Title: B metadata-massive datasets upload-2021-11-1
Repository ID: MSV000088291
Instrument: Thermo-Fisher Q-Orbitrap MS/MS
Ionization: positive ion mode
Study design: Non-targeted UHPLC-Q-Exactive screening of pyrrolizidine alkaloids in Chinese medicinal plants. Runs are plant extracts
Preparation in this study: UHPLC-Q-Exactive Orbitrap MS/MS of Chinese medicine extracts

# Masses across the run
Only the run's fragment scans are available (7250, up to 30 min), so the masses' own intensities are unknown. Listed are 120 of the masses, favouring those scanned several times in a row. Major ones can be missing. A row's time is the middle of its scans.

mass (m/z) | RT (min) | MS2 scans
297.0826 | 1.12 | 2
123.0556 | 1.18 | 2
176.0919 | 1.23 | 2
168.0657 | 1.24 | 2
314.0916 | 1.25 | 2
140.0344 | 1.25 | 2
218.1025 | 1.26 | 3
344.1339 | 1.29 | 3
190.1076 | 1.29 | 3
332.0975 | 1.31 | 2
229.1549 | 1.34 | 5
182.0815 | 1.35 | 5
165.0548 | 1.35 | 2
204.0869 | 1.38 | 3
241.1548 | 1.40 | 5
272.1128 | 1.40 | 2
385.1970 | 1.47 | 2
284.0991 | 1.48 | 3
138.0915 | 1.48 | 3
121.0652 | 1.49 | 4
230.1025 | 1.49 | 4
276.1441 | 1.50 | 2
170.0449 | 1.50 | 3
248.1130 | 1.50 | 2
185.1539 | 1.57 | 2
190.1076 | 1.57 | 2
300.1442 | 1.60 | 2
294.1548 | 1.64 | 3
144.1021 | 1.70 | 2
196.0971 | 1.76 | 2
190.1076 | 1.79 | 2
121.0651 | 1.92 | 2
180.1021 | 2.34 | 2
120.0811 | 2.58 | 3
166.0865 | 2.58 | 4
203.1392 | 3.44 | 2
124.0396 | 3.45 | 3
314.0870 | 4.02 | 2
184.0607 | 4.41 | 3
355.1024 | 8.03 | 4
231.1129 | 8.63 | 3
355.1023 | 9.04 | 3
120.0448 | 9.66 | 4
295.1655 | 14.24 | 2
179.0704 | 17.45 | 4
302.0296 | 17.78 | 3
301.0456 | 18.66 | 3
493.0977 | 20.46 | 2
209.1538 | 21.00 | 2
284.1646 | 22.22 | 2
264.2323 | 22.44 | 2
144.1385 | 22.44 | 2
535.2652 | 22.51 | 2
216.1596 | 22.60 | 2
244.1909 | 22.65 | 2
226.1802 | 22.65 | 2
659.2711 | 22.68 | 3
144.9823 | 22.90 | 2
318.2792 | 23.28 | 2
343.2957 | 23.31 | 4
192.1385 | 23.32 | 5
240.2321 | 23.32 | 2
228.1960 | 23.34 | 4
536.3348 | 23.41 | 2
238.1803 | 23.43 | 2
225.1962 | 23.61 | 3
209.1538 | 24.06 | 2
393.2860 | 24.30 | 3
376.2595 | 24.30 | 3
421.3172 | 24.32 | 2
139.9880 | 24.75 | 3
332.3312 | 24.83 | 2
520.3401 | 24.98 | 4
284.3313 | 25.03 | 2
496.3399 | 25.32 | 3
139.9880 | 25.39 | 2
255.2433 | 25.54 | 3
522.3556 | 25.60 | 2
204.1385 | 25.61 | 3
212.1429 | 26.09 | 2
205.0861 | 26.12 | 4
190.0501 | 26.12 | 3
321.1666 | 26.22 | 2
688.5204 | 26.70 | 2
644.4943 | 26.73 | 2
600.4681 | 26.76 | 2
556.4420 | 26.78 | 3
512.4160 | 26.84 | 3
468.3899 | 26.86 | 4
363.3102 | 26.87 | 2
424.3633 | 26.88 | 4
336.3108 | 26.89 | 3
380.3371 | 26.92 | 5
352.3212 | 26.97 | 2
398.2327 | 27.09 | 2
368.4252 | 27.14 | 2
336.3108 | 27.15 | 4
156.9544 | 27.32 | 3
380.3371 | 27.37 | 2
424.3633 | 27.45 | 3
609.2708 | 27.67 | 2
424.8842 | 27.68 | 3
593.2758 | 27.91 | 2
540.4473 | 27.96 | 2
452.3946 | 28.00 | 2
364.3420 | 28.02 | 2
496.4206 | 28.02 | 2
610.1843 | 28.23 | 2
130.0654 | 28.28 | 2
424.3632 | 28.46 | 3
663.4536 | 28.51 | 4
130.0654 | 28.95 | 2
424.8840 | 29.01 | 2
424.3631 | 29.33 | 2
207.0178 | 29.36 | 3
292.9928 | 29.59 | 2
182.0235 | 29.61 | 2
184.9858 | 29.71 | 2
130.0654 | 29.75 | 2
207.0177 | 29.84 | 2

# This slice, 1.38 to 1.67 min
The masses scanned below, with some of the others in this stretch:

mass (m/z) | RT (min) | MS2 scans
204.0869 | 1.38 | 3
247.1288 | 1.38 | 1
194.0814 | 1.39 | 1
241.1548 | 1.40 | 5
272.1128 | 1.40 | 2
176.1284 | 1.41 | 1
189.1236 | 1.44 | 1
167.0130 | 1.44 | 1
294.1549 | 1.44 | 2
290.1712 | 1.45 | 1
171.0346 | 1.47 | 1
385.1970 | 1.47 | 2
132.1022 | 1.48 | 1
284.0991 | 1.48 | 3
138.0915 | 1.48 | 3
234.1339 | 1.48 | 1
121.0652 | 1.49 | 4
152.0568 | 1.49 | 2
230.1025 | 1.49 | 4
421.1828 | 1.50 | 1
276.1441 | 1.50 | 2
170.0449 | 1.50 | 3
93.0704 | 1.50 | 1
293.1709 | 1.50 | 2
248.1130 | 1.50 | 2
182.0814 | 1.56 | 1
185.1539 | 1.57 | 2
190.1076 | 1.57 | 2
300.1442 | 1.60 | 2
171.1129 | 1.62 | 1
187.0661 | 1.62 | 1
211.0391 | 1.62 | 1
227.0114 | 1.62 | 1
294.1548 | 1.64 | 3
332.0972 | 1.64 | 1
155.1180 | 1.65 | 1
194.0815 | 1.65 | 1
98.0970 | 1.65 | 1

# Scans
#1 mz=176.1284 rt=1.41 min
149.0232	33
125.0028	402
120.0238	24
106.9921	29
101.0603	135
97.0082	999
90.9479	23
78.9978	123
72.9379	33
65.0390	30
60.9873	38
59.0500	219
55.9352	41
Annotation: Tentative composition C8H18NO3+. Much of the strong signal is not assigned to this ion.

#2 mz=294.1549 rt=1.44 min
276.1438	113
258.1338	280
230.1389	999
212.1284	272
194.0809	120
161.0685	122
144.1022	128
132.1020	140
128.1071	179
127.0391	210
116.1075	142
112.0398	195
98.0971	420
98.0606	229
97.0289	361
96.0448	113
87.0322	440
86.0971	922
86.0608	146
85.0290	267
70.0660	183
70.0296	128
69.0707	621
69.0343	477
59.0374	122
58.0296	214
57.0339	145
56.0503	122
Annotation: C12H24NO7+; most likely C12H23NO7 as [M+H]+. No structure assigned.
Peak assignments:
- 56.0503 = C3H6N+
- 57.0339 = C3H5O+
- 58.0296 = C2H4NO+
- 69.0343 = C4H5O+
- 69.0707 = C5H9+
- 70.0296 = C3H4NO+
- 70.0660 = C4H8N+
- 85.0290 = C4H5O2+
- 86.0608 = C4H8NO+
- 86.0971 = C5H12N+
- 96.0448 = C5H6NO+
- 97.0289 = C5H5O2+
- 98.0606 = C5H8NO+
- 98.0971 = C6H12N+
- 112.0398 = C5H6NO2+
- 116.1075 = C6H14NO+
- 127.0391 = C6H7O3+
- 128.1071 = C7H14NO+
- 132.1020 = C6H14NO2+
- 144.1022 = C7H14NO2+
- 194.0809 = C10H12NO3+
- 212.1284 = C11H18NO3+
- 230.1389 = C11H20NO4+ (loss of CH2O2 + H2O)
- 258.1338 = C12H20NO5+ (loss of 2 H2O)
Candidates for C12H23NO7 [M+H]+, with the chance of each:
- CC(C)CC(NC(C=O)C(O)C(O)C(O)CO)C(=O)O: 15%
- CCC(C)C(NC(C=O)C(O)C(O)C(O)CO)C(=O)O (in silico): 5%
- not listed: 80%

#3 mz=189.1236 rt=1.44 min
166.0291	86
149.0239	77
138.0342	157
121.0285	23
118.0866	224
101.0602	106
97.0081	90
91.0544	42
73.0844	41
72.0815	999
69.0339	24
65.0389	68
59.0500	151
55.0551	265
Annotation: C8H17N2O3+; most likely C8H16N2O3 as [M+H]+. No structure assigned.
Peak assignments:
- 55.0551 = C4H7+
- 59.0500 = C3H7O+
- 65.0389 = C5H5+
- 72.0815 = C4H10N+
- 91.0544 = C7H7+
- 101.0602 = C5H9O2+ (loss of C3H8N2O)
- 118.0866 = C5H12NO2+ (loss of C3H5NO)
Candidates for C8H16N2O3 [M+H]+, with the chance of each:
- Val-L-Ala, CC(NC(=O)C(N)C(C)C)C(=O)O: 20%
- Ala-Val, CC(N)C(=O)NC(C(=O)O)C(C)C: 9%
- 2-(3-aminopropanoylamino)-3-methylbutanoic acid, CC(C)C(NC(=O)CCN)C(=O)O: 3%
- not listed: 68%

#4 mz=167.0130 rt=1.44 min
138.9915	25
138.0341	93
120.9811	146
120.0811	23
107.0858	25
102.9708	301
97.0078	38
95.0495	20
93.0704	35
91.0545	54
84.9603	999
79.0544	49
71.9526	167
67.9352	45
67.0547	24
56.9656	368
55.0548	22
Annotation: Probably not a sample metabolite as such: calcium adduct ion, CaC5H7N2O2+.

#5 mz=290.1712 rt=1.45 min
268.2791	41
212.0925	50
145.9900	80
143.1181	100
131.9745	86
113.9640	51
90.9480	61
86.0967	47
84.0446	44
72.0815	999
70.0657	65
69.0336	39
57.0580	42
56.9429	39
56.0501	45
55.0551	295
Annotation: C12H24N3O5+; most likely C12H23N3O5 as [M+H]+. No structure assigned.
Peak assignments:
- 55.0551 = C4H7+
- 56.0501 = C3H6N+
- 70.0657 = C4H8N+
- 72.0815 = C4H10N+
- 84.0446 = C4H6NO+
- 86.0967 = C5H12N+
- 143.1181 = C7H15N2O+
- 212.0925 = C10H14NO4+

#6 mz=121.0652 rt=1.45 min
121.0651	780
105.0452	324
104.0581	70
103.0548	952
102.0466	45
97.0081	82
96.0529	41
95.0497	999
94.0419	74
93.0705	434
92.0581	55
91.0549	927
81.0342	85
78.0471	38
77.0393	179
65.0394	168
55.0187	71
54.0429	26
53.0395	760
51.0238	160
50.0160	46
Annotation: Ion formula C8H9O+; adduct and structure open.
Peak assignments:
- 51.0238 = C4H3+ (loss of C4H6O)
- 53.0395 = C4H5+ (loss of C4H4O)
- 55.0187 = C3H3O+ (loss of C5H6)
- 65.0394 = C5H5+ (loss of C3H4O)
- 77.0393 = C6H5+ (loss of C2H4O)
- 81.0342 = C5H5O+ (loss of C3H4)
- 91.0549 = C7H7+ (loss of CH2O)
- 93.0705 = C7H9+ (loss of CO)
- 95.0497 = C6H7O+ (loss of C2H2)
- 103.0548 = C8H7+ (loss of H2O)
- 121.0651 = precursor

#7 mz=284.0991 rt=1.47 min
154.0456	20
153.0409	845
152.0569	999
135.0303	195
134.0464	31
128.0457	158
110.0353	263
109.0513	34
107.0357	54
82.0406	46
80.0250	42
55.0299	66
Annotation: C10H14N5O5+; most likely C10H13N5O5 as [M+H]+. No structure assigned. Likely class: Purine nucleosides.
Peak assignments:
- 55.0299 = C2H3N2+
- 80.0250 = C3H2N3+
- 82.0406 = C3H4N3+
- 107.0357 = C4H3N4+
- 110.0353 = C4H4N3O+
- 128.0457 = C4H6N3O2+
- 135.0303 = C5H3N4O+
- 152.0569 = C5H6N5O+
- 153.0409 = C5H5N4O2+
Candidates for C10H13N5O5 [M+H]+, with the chance of each:
- Guanosine, Nc1nc2c(ncn2C2OC(CO)C(O)C2O)c(=O)[nH]1: 42%
- not listed: 58%

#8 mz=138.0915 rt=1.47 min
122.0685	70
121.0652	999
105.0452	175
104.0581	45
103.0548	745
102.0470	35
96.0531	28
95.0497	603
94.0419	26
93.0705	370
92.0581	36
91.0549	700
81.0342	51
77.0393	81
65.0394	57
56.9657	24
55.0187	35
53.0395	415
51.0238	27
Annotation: Ion formula C8H12NO+; adduct and structure open. Likely class: Benzene and substituted derivatives.
Peak assignments:
- 53.0395 = C4H5+ (loss of C4H7NO)
- 65.0394 = C5H5+ (loss of C3H7NO)
- 77.0393 = C6H5+ (loss of C2H7NO)
- 81.0342 = C5H5O+ (loss of C3H7N)
- 91.0549 = C7H7+ (loss of CH5NO)
- 93.0705 = C7H9+ (loss of CH3NO)
- 95.0497 = C6H7O+ (loss of C2H5N)
- 103.0548 = C8H7+ (loss of H2O + NH3)
- 121.0652 = C8H9O+ (loss of NH3)

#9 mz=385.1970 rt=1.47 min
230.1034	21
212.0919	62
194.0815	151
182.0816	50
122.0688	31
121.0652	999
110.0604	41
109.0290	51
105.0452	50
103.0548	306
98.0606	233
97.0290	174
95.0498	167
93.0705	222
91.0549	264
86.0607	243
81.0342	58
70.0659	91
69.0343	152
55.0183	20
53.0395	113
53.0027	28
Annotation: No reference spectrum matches. Ranked ion formulas (unconfirmed): C18H29N2O7+ 0.44. Low-mass fragments fit 121.0652 C8H9O+, 109.0290 C6H5O2+, 105.0452 C6H5N2+, 103.0548 C8H7+, 98.0606 C5H8NO+, 97.0290 C5H5O2+, 95.0498 C6H7O+, 93.0705 C7H9+, 91.0549 C7H7+, 86.0607 C4H8NO+, 81.0342 C5H5O+. Possible markers: 91.0549 (benzyl or tropylium).

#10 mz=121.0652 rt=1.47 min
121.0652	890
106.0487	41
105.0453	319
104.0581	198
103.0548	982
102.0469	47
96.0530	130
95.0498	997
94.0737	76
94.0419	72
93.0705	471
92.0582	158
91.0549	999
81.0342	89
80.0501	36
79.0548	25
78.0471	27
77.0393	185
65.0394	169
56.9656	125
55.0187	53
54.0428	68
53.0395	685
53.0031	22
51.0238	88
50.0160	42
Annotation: Ion formula C8H9O+; adduct and structure open.
Peak assignments:
- 51.0238 = C4H3+ (loss of C4H6O)
- 53.0395 = C4H5+ (loss of C4H4O)
- 55.0187 = C3H3O+ (loss of C5H6)
- 65.0394 = C5H5+ (loss of C3H4O)
- 77.0393 = C6H5+ (loss of C2H4O)
- 81.0342 = C5H5O+ (loss of C3H4)
- 91.0549 = C7H7+ (loss of CH2O)
- 93.0705 = C7H9+ (loss of CO)
- 95.0498 = C6H7O+ (loss of C2H2)
- 103.0548 = C8H7+ (loss of H2O)
- 121.0652 = precursor

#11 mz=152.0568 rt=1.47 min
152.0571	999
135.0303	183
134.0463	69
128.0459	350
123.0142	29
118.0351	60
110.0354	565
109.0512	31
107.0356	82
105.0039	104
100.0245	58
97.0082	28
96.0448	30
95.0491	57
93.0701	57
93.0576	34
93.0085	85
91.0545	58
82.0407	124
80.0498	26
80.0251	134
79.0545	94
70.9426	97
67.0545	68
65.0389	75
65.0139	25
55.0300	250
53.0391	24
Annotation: Ion formula C5H6N5O+; adduct and structure open. Likely class: Imidazopyrimidines.
Peak assignments:
- 55.0300 = C2H3N2+ (loss of C3H3N3O)
- 65.0139 = C3HN2+ (loss of C2H5N3O)
- 80.0251 = C3H2N3+ (loss of C2H4N2O)
- 82.0407 = C3H4N3+ (loss of C2H2N2O)
- 93.0085 = C4HN2O+ (loss of CH5N3)
- 107.0356 = C4H3N4+ (loss of CH3NO)
- 109.0512 = C4H5N4+ (loss of HNCO)
- 110.0354 = C4H4N3O+ (loss of CH2N2)
- 134.0463 = C5H4N5+ (loss of H2O)
- 135.0303 = C5H3N4O+ (loss of NH3)
- 152.0571 = precursor

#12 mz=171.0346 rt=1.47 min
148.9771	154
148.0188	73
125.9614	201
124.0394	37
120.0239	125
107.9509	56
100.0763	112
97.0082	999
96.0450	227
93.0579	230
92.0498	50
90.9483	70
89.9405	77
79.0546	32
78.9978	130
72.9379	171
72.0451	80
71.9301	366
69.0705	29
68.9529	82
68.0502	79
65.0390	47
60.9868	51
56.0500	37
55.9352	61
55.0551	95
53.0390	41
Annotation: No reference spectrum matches. No formula scored well. Low-mass fragments fit 96.0450 C5H6NO+.

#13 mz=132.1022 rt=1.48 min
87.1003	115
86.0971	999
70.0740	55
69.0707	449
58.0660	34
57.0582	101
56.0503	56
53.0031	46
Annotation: Ion formula C6H14NO2+; adduct and structure open. Likely class: Carboxylic acids and derivatives. Possibly formed in the source.
Peak assignments:
- 53.0031 = C3HO+
- 56.0503 = C3H6N+ (loss of C3H8O2)
- 69.0707 = C5H9+ (loss of CH5NO2)
- 86.0971 = C5H12N+ (loss of CH2O2)

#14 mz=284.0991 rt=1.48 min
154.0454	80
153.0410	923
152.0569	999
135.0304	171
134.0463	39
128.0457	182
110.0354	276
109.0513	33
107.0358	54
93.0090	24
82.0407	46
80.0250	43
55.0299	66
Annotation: C10H14N5O5+; most likely C10H13N5O5 as [M+H]+. No structure assigned. Likely class: Purine nucleosides.
Peak assignments:
- 55.0299 = C2H3N2+
- 80.0250 = C3H2N3+
- 82.0407 = C3H4N3+
- 107.0358 = C4H3N4+
- 110.0354 = C4H4N3O+
- 128.0457 = C4H6N3O2+
- 135.0304 = C5H3N4O+
- 152.0569 = C5H6N5O+
- 153.0410 = C5H5N4O2+
Candidates for C10H13N5O5 [M+H]+, with the chance of each:
- Guanosine, Nc1nc2c(ncn2C2OC(CO)C(O)C2O)c(=O)[nH]1: 42%
- not listed: 58%

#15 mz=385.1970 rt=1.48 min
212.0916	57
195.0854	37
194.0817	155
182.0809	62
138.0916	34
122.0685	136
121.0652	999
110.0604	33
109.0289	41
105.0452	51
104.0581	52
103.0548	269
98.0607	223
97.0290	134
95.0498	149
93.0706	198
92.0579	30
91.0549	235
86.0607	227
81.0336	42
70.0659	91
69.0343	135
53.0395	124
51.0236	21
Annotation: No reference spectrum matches. Ranked ion formulas (unconfirmed): C18H29N2O7+ 0.50. Low-mass fragments fit 121.0652 C8H9O+, 105.0452 C6H5N2+, 103.0548 C8H7+, 98.0607 C5H8NO+, 97.0290 C5H5O2+, 95.0498 C6H7O+, 93.0706 C7H9+, 91.0549 C7H7+, 86.0607 C4H8NO+. Possible markers: 91.0549 (benzyl or tropylium).

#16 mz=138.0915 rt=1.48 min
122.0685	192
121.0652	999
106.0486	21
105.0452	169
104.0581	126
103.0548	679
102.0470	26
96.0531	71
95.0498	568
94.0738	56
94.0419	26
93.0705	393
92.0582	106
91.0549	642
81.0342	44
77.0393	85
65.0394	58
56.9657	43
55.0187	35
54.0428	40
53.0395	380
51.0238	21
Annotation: Ion formula C8H12NO+; adduct and structure open. Likely class: Benzene and substituted derivatives.
Peak assignments:
- 53.0395 = C4H5+ (loss of C4H7NO)
- 65.0394 = C5H5+ (loss of C3H7NO)
- 77.0393 = C6H5+ (loss of C2H7NO)
- 81.0342 = C5H5O+ (loss of C3H7N)
- 91.0549 = C7H7+ (loss of CH5NO)
- 93.0705 = C7H9+ (loss of CH3NO)
- 95.0498 = C6H7O+ (loss of C2H5N)
- 103.0548 = C8H7+ (loss of H2O + NH3)
- 121.0652 = C8H9O+ (loss of NH3)

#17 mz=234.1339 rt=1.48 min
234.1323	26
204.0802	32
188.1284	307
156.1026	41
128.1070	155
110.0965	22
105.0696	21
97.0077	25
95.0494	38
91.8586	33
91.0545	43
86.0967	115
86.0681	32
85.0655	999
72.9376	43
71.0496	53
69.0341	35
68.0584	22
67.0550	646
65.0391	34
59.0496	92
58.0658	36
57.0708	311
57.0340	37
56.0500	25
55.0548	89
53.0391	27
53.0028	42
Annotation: Ion formula C10H20NO5+; adduct and structure open.
Peak assignments:
- 53.0028 = C3HO+
- 55.0548 = C4H7+
- 57.0708 = C4H9+
- 59.0496 = C3H7O+
- 67.0550 = C5H7+
- 71.0496 = C4H7O+
- 85.0655 = C5H9O+
- 91.0545 = C7H7+
- 156.1026 = C8H14NO2+ (loss of C2H6O3)
- 188.1284 = C9H18NO3+ (loss of CH2O2)
- 234.1323 = precursor

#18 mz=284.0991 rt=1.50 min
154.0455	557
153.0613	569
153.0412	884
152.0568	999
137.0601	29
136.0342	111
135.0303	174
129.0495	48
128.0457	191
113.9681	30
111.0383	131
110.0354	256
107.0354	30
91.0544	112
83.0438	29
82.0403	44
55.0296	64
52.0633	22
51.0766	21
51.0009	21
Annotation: Tentatively Guanosine, Nc1nc2c(ncn2C2OC(CO)C(O)C2O)c(=O)[nH]1 or a related isomer (C10H13N5O5, [M+H]+). Likely class: Purine nucleosides.
Peak assignments:
- 55.0296 = C2H3N2+
- 82.0403 = C3H4N3+
- 91.0544 = C7H7+
- 110.0354 = C4H4N3O+
- 128.0457 = C4H6N3O2+
- 135.0303 = C5H3N4O+
- 152.0568 = C5H6N5O+
- 153.0412 = C5H5N4O2+
Candidates for C10H13N5O5 [M+H]+, with the chance of each:
- Guanosine, Nc1nc2c(ncn2C2OC(CO)C(O)C2O)c(=O)[nH]1: 33%
- Crotonoside, Nc1nc(O)nc2c1ncn2C1OC(CO)C(O)C1O: 5%
- Nc1nc(=O)n2ccn(C3OC(CO)C(O)C3O)c2n1: 4%
- 7-beta-Ribofuranosylguanine, Nc1nc2ncn(C3OC(CO)C(O)C3O)c2c(=O)[nH]1: 3%
- not listed: 55%

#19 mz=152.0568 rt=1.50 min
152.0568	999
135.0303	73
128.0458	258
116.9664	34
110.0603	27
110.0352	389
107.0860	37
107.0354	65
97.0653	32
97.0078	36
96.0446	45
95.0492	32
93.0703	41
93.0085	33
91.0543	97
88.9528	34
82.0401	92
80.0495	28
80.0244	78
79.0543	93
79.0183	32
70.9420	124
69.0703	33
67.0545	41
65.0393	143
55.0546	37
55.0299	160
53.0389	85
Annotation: Ion formula C5H6N5O+; adduct and structure open.
Peak assignments:
- 55.0299 = C2H3N2+ (loss of C3H3N3O)
- 80.0244 = C3H2N3+ (loss of C2H4N2O)
- 82.0401 = C3H4N3+ (loss of C2H2N2O)
- 93.0085 = C4HN2O+ (loss of CH5N3)
- 107.0354 = C4H3N4+ (loss of CH3NO)
- 110.0352 = C4H4N3O+ (loss of CH2N2)
- 135.0303 = C5H3N4O+ (loss of NH3)
- 152.0568 = precursor

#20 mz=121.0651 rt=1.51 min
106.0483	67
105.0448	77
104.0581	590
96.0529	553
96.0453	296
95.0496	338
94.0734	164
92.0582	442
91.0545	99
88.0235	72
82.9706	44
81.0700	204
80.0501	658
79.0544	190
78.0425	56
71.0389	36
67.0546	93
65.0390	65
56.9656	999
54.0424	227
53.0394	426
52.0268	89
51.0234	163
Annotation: Ion formula C8H9O+; adduct and structure open. A better scan would help confirm this. Much of the strong signal is not assigned to this ion.

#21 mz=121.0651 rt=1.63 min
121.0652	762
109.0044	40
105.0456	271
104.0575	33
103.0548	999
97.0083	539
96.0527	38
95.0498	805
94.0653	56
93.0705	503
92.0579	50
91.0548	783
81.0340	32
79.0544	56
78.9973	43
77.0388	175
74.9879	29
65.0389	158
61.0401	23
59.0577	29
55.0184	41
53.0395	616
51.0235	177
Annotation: Ion formula C8H9O+; adduct and structure open. Likely class: Benzene and substituted derivatives.
Peak assignments:
- 51.0235 = C4H3+ (loss of C4H6O)
- 53.0395 = C4H5+ (loss of C4H4O)
- 55.0184 = C3H3O+ (loss of C5H6)
- 65.0389 = C5H5+ (loss of C3H4O)
- 77.0388 = C6H5+ (loss of C2H4O)
- 79.0544 = C6H7+ (loss of C2H2O)
- 91.0548 = C7H7+ (loss of CH2O)
- 93.0705 = C7H9+ (loss of CO)
- 95.0498 = C6H7O+ (loss of C2H2)
- 103.0548 = C8H7+ (loss of H2O)
- 121.0652 = precursor

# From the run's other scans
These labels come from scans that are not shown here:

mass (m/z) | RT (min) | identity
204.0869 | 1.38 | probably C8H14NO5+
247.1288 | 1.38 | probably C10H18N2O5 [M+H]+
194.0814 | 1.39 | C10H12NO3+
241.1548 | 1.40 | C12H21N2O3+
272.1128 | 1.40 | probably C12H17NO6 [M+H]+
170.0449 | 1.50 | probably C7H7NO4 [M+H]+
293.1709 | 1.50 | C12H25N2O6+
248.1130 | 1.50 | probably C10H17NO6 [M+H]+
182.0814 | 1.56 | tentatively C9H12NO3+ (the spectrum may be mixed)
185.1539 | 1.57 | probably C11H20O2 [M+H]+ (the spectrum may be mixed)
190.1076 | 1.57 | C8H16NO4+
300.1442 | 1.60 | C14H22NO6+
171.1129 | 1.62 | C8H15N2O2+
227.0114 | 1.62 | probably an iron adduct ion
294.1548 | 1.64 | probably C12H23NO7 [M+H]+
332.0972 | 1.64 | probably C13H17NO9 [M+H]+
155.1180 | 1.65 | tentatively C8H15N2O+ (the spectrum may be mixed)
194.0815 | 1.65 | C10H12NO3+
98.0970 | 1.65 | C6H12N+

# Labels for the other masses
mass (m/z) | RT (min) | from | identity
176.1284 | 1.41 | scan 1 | tentatively C8H18NO3+ (the spectrum may be mixed)
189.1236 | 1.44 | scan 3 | probably C8H16N2O3 [M+H]+
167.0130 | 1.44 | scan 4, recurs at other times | probably a calcium adduct ion (perhaps background, or a peak's tail)
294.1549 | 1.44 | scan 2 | probably C12H23NO7 [M+H]+
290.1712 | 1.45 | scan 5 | probably C12H23N3O5 [M+H]+
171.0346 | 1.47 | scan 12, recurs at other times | unassigned (perhaps background, or a peak's tail)
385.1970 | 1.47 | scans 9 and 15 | unassigned
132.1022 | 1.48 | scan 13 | C6H14NO2+
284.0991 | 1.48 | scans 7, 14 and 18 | tentatively Guanosine or an isomer, C10H13N5O5 [M+H]+
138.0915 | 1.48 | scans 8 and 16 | C8H12NO+
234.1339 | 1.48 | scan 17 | C10H20NO5+
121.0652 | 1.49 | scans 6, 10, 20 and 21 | C8H9O+
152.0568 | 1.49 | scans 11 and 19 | C5H6N5O+
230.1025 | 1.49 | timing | probably [M+H-H2O]+ of the molecule that gives 248.1130 (C10H17NO6)
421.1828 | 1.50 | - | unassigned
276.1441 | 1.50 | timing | probably [M+H-H2O]+ of the molecule that gives 294.1549 (C12H23NO7)
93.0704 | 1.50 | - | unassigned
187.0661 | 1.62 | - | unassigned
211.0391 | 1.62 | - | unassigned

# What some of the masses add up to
- At 1.44 min, 2 masses probably come from one molecule, C12H23NO7: 294.1549 [M+H]+ and 276.1441 [M+H-H2O]+.
- At 1.50 min, 2 masses probably come from one molecule, C10H17NO6: 248.1130 [M+H]+ and 230.1025 [M+H-H2O]+.